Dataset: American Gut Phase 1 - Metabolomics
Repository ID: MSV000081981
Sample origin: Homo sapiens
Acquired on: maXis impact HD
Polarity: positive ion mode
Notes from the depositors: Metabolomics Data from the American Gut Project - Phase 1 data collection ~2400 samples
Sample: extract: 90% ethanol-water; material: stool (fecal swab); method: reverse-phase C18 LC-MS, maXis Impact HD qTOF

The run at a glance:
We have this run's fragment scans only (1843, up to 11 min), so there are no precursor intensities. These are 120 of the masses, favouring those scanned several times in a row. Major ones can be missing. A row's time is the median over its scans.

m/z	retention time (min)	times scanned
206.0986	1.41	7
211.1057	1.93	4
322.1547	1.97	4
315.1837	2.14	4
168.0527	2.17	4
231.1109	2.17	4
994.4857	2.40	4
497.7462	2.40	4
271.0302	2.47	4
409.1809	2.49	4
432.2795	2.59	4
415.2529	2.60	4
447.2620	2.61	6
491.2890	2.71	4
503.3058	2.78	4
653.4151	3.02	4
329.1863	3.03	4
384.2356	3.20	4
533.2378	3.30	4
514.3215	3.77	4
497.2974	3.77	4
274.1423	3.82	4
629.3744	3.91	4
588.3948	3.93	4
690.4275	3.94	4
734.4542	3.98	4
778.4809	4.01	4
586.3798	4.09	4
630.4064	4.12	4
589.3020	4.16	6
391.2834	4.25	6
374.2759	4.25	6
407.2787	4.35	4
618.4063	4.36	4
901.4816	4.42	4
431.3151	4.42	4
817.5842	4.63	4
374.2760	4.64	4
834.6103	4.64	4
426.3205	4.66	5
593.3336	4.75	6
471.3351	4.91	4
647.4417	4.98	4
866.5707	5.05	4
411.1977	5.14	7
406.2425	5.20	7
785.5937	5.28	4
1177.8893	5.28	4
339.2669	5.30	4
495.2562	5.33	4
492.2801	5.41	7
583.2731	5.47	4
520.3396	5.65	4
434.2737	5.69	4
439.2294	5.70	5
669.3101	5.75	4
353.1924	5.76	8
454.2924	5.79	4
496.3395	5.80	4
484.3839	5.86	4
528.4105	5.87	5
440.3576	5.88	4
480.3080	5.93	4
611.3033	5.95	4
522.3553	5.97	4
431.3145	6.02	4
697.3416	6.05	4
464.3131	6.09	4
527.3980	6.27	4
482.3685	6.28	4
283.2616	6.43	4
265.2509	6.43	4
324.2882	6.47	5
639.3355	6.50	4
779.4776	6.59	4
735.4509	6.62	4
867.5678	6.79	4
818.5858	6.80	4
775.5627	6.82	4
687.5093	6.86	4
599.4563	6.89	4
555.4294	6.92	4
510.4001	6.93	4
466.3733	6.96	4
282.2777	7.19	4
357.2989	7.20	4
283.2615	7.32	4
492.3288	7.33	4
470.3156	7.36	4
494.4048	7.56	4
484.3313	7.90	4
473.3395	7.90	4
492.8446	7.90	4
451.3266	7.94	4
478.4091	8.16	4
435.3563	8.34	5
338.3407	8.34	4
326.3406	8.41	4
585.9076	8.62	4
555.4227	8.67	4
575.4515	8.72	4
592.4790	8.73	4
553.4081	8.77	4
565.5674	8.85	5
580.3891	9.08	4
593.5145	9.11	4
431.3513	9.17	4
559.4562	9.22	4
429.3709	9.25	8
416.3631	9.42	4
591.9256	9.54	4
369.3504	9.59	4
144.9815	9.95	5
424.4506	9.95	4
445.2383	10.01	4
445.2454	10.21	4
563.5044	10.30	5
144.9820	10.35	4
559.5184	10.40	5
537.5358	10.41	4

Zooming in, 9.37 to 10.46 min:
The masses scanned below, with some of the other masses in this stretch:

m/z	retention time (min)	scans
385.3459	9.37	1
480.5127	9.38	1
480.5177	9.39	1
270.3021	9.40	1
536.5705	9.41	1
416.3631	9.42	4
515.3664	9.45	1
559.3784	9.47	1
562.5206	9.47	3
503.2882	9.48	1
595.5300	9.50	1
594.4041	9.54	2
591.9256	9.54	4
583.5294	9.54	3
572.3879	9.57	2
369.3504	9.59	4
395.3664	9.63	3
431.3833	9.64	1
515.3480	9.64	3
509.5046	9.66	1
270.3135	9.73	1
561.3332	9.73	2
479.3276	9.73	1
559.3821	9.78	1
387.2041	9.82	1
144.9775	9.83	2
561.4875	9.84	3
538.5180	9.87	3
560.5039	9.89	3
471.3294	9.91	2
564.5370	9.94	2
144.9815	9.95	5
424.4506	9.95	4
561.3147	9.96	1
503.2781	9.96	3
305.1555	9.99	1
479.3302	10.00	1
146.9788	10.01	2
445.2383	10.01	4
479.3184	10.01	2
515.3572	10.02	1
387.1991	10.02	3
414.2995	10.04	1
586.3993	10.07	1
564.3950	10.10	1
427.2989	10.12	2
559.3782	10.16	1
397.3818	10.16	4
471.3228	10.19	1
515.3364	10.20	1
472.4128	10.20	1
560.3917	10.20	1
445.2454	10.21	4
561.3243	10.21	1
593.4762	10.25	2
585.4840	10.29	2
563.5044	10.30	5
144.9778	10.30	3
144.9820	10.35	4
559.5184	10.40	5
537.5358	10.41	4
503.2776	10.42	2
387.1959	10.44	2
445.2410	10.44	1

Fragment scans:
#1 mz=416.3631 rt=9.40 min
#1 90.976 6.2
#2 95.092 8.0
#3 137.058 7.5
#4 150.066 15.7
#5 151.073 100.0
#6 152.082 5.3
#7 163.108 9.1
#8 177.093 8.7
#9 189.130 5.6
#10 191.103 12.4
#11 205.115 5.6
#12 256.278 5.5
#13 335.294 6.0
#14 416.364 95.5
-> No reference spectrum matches. Ranked ion formulas (unconfirmed): C26H46N3O+, score 0.18.

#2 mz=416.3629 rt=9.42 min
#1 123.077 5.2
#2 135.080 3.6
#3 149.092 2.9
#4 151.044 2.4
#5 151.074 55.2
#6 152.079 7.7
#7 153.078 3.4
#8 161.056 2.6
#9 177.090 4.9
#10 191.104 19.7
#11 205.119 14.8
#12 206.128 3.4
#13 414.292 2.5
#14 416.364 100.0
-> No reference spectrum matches. Ranked ion formulas (unconfirmed): C26H46N3O+, score 0.16.

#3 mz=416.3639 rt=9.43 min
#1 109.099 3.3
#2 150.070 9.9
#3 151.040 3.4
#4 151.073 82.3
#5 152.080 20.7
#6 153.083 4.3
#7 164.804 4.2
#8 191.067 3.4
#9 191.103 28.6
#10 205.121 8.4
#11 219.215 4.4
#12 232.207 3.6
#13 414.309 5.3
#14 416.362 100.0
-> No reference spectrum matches. Ranked ion formulas (unconfirmed): C26H46N3O+, score 0.19.

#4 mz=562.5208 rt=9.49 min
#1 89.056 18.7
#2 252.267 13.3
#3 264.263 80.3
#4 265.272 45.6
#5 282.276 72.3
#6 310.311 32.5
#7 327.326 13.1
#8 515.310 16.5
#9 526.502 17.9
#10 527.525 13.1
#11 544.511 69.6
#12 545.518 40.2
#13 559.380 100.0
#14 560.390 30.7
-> The ion is C36H68NO3+.

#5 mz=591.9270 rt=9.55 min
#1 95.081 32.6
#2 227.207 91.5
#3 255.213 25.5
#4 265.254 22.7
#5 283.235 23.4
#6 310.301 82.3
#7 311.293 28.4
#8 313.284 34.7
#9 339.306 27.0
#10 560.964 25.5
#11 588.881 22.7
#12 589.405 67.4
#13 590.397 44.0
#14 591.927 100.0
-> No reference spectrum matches. No confident formula.

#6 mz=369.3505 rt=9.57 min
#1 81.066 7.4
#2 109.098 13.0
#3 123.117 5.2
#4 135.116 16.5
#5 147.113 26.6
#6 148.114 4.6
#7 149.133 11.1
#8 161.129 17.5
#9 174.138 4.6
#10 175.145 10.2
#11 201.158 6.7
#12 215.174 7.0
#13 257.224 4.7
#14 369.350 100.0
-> Ion formula probably C27H45+.

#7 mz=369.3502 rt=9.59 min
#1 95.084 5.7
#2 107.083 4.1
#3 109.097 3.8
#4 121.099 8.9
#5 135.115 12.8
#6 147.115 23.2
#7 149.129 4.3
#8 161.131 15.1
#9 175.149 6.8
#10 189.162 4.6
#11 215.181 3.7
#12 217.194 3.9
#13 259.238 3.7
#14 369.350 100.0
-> The ion is C27H45+.
Annotated peaks:
  95.084 C7H11+
  121.099 C9H13+
  135.115 C10H15+
  147.115 C11H15+
  161.131 C12H17+
  175.149 C13H19+
  189.162 C14H21+
  217.194 C16H25+
  259.238 C19H31+
  369.350 C27H45+ precursor

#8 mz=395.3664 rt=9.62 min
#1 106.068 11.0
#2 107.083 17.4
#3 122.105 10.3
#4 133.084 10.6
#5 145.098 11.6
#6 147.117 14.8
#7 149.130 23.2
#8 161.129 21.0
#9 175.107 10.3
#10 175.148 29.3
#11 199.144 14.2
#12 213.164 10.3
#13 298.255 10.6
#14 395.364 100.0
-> Ion formula probably C29H47+.

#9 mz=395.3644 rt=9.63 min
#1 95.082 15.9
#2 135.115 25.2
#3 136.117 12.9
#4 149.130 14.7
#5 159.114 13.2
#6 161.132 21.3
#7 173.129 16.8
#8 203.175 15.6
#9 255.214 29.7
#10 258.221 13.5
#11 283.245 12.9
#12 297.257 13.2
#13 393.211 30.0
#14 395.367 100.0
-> Ion formula probably C29H47+. A better scan would help confirm this.

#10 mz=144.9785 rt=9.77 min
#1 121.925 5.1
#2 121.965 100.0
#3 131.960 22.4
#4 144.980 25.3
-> Reads as inorganic or metal-containing ion. A better scan would help confirm this.

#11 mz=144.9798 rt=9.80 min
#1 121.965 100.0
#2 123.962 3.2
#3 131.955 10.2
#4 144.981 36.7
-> Ion formula probably C2H7ClO3P+. A better scan would help confirm this. Much of the strong signal is not assigned to this ion.

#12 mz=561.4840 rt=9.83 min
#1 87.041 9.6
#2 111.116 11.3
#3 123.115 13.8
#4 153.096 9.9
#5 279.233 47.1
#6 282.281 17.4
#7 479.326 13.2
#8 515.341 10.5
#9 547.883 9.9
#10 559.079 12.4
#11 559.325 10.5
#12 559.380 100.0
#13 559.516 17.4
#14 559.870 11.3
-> Ion formula probably C36H65O4+. A better scan would help confirm this.

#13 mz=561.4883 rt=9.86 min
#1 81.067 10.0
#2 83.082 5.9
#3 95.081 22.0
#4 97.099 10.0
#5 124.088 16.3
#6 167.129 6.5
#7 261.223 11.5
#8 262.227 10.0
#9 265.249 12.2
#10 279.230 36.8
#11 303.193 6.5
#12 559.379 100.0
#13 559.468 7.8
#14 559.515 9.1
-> The ion is C36H65O4+. A better scan would help confirm this.

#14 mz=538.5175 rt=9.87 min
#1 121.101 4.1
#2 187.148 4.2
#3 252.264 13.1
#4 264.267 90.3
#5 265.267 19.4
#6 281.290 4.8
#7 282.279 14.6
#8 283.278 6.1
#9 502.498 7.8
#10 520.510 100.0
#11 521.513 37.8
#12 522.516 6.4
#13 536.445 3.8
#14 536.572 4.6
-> Level 3: Cer 18:1;O2/16:0 | C34H67NO3 | [M+H]+.
Annotated peaks:
  121.101 C9H13+
  187.148 C14H19+
  252.264 C17H34N+
  264.267 C18H34N+
  282.279 C18H36NO+
  502.498 C34H64NO+ (2 H2O lost)
  520.510 C34H66NO2+ (H2O lost)

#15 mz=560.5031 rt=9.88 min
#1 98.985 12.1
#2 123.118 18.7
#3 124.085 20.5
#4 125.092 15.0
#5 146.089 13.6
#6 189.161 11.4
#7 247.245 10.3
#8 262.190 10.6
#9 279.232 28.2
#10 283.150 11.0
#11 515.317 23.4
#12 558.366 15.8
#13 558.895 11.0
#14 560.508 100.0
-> Comes out with scan 14, and the two masses fit one molecule, C34H67NO3, as [M+H]+ there and [M+Na]+ here. Going by this scan only: The ion is C36H66NO3+. A better scan would help confirm this.

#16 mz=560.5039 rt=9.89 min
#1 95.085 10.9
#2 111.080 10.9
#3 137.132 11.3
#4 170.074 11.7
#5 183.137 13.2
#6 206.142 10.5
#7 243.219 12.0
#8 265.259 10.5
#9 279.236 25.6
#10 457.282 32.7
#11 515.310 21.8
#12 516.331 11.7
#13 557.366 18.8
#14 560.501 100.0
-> Appears at about the same time as scan 14, and the two masses fit one molecule, C34H67NO3, as [M+H]+ there and [M+Na]+ here. From this scan alone: Ion formula probably C36H66NO3+. A better scan would help confirm this.

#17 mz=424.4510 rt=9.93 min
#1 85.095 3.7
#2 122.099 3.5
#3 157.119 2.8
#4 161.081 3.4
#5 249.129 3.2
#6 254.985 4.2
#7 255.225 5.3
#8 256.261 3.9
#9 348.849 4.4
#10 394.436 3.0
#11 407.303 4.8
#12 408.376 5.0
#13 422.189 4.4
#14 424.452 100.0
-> Ion formula probably C28H58NO+. A better scan would help confirm this.

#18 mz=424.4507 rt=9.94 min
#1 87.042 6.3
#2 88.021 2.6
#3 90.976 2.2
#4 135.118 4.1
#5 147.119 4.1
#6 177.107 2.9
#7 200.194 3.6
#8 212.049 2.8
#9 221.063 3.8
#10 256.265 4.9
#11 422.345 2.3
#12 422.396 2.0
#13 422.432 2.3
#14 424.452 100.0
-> Ion formula probably C28H58NO+. A better scan would help confirm this.

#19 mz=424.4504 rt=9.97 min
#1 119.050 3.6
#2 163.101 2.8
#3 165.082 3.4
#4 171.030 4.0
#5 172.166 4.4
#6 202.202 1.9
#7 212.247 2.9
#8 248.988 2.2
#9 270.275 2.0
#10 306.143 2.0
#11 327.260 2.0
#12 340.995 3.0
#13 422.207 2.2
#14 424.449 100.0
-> Ion formula probably C28H58NO+. A better scan would help confirm this.

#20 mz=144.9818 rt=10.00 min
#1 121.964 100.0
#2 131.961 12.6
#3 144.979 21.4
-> Ion formula probably C5H2N2NaS+. A better scan would help confirm this. Much of the strong signal is not assigned to this ion.

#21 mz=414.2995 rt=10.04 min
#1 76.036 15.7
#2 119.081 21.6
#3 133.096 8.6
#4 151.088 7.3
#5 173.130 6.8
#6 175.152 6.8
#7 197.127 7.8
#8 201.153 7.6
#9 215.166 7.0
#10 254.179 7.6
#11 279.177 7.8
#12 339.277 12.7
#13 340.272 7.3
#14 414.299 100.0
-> The ion is C26H40NO3+. A better scan would help confirm this.

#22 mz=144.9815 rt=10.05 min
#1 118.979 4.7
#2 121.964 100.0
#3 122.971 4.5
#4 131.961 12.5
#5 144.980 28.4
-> Reads as inorganic or metal-containing ion.

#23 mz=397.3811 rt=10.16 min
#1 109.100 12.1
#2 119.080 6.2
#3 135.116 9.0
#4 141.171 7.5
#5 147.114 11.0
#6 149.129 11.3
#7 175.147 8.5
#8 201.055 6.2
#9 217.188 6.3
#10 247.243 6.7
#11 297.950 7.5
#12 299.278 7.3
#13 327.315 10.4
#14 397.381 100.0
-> The ion is C29H49+. A better scan would help confirm this.

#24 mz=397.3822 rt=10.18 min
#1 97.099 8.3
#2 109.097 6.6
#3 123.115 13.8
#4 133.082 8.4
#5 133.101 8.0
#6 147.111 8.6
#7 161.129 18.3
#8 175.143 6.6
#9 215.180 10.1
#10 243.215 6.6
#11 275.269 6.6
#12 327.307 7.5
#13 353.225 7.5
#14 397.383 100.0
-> Ion formula probably C29H49+.

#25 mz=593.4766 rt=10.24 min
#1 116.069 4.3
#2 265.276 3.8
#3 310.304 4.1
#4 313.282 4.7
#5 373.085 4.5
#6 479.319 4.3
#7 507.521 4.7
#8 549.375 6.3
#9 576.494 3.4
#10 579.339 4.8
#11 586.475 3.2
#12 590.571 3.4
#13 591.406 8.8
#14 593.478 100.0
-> Ion formula probably C36H65O6+. A better scan would help confirm this.

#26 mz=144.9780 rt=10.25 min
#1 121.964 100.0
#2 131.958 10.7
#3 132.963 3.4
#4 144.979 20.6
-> Reads as inorganic or metal-containing ion. A better scan would help confirm this.

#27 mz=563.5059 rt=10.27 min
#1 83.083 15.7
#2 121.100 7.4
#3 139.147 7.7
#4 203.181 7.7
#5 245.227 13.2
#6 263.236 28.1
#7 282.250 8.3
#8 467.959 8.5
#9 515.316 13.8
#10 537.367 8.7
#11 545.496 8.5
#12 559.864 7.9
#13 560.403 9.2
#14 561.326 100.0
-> The ion is C36H67O4+. A better scan would help confirm this. Much of the strong signal is not assigned to this ion.

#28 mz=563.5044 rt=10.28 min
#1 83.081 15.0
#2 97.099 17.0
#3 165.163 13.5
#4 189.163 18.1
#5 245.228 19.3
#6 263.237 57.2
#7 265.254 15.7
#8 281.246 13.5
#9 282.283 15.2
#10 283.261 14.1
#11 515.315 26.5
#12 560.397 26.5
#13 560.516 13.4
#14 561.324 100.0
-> The ion is C36H67O4+. A better scan would help confirm this.

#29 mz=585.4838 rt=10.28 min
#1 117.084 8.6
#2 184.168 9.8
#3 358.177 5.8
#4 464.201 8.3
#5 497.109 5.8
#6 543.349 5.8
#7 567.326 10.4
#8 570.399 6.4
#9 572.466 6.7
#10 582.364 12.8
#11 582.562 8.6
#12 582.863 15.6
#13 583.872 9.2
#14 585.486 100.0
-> Ion formula probably C38H65O4+. A better scan would help confirm this.

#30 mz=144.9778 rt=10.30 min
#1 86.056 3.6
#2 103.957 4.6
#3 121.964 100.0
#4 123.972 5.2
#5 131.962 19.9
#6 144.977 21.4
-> Reads as inorganic or metal-containing ion. A better scan would help confirm this.

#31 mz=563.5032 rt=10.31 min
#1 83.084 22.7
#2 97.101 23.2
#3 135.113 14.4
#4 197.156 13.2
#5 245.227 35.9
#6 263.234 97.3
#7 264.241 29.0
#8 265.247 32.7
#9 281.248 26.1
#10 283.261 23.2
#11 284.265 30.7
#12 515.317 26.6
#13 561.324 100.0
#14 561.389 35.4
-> Ion formula probably C36H67O4+.

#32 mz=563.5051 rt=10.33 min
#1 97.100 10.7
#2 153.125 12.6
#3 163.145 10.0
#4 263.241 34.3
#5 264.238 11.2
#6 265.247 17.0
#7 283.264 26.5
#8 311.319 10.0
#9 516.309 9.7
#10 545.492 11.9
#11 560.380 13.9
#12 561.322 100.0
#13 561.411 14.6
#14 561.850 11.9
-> The ion is C36H67O4+. A better scan would help confirm this. Much of the strong signal is not assigned to this ion.

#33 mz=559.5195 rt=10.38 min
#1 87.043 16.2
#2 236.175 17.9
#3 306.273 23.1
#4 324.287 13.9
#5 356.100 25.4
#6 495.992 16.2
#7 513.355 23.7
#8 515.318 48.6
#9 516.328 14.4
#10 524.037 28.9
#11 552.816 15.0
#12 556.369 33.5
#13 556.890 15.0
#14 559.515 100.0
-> The ion is C34H68N2NaO2+. Another ion of the same compound would help confirm this.

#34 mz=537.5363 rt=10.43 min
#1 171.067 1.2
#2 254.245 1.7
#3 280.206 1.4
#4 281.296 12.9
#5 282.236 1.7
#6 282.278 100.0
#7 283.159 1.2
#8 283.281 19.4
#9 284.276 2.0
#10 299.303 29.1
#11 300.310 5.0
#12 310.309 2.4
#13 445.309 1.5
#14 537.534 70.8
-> [M+H]+ of C34H68N2O2; a weak lead is N-[2-(hexadecanoylamino)ethyl]hexadecanamide, CCCCCCCCCCCCCCCC(=O)NCCNC(=O)CCCCCCCCCCCCCCC or something close to it.
Annotated peaks:
  281.296 C18H37N2+
  282.278 C18H36NO+
  299.303 C18H39N2O+
  537.534 C34H69N2O2+ precursor

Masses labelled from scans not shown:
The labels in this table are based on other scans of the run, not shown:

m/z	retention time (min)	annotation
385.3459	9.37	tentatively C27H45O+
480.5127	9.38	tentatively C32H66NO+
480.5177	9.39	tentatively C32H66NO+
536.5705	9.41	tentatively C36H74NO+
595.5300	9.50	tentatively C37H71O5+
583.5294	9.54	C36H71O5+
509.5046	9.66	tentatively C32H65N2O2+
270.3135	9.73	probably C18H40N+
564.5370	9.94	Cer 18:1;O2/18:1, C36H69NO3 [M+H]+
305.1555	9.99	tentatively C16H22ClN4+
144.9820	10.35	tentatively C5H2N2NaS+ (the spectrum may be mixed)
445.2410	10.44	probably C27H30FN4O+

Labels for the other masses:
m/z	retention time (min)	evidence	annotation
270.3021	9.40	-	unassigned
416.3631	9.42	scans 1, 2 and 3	unassigned
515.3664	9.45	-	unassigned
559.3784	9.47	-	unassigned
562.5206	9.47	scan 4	probably C36H68NO3+
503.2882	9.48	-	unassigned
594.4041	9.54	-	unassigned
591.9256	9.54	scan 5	unassigned
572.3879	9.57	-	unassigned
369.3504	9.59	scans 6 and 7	tentatively C27H45+
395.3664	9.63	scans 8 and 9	tentatively C29H47+
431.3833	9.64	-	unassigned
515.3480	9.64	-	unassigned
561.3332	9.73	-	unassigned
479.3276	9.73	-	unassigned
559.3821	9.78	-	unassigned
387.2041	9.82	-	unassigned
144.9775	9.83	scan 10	probably an inorganic or metal-containing ion
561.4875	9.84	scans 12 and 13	tentatively C36H65O4+
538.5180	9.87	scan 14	Cer 18:1;O2/16:0, C34H67NO3 [M+H]+
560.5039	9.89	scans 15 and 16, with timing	probably C36H66NO3+, though it may just be [M+Na]+ of the molecule that gives 538.5180 (Cer 18:1;O2/16:0)
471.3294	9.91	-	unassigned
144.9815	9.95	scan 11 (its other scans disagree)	tentatively C2H7ClO3P+ (the spectrum may be mixed)
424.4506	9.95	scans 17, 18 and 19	tentatively C28H58NO+
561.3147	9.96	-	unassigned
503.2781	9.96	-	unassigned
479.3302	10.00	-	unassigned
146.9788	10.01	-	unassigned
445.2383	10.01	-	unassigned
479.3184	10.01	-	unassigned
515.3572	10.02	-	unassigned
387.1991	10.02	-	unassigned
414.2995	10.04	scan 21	probably C26H40NO3+
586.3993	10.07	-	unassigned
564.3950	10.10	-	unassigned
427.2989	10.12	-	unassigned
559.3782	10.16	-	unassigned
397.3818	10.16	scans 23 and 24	probably C29H49+
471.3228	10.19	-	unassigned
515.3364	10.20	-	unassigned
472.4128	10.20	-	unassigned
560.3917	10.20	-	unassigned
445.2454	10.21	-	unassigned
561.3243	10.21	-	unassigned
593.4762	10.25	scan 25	tentatively C36H65O6+
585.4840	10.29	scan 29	tentatively C38H65O4+
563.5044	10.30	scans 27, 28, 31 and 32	probably C36H67O4+ (the spectrum may be mixed)
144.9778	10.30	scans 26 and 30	probably an inorganic or metal-containing ion
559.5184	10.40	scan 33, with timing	probably [M+Na]+ of the molecule that gives 537.5358 (tentatively N-[2-(hexadecanoylamino)ethyl]hexadecanamide or an isomer), usually a lab contaminant
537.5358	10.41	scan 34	tentatively N-[2-(hexadecanoylamino)ethyl]hexadecanamide or an isomer, C34H68N2O2 [M+H]+, usually a lab contaminant
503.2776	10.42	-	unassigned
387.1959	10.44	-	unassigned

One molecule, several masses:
- At 10.41 min, 2 masses probably come from one molecule, tentatively N-[2-(hexadecanoylamino)ethyl]hexadecanamide or an isomer (C34H68N2O2), usually a lab contaminant: 537.5358 [M+H]+ and 559.5184 [M+Na]+.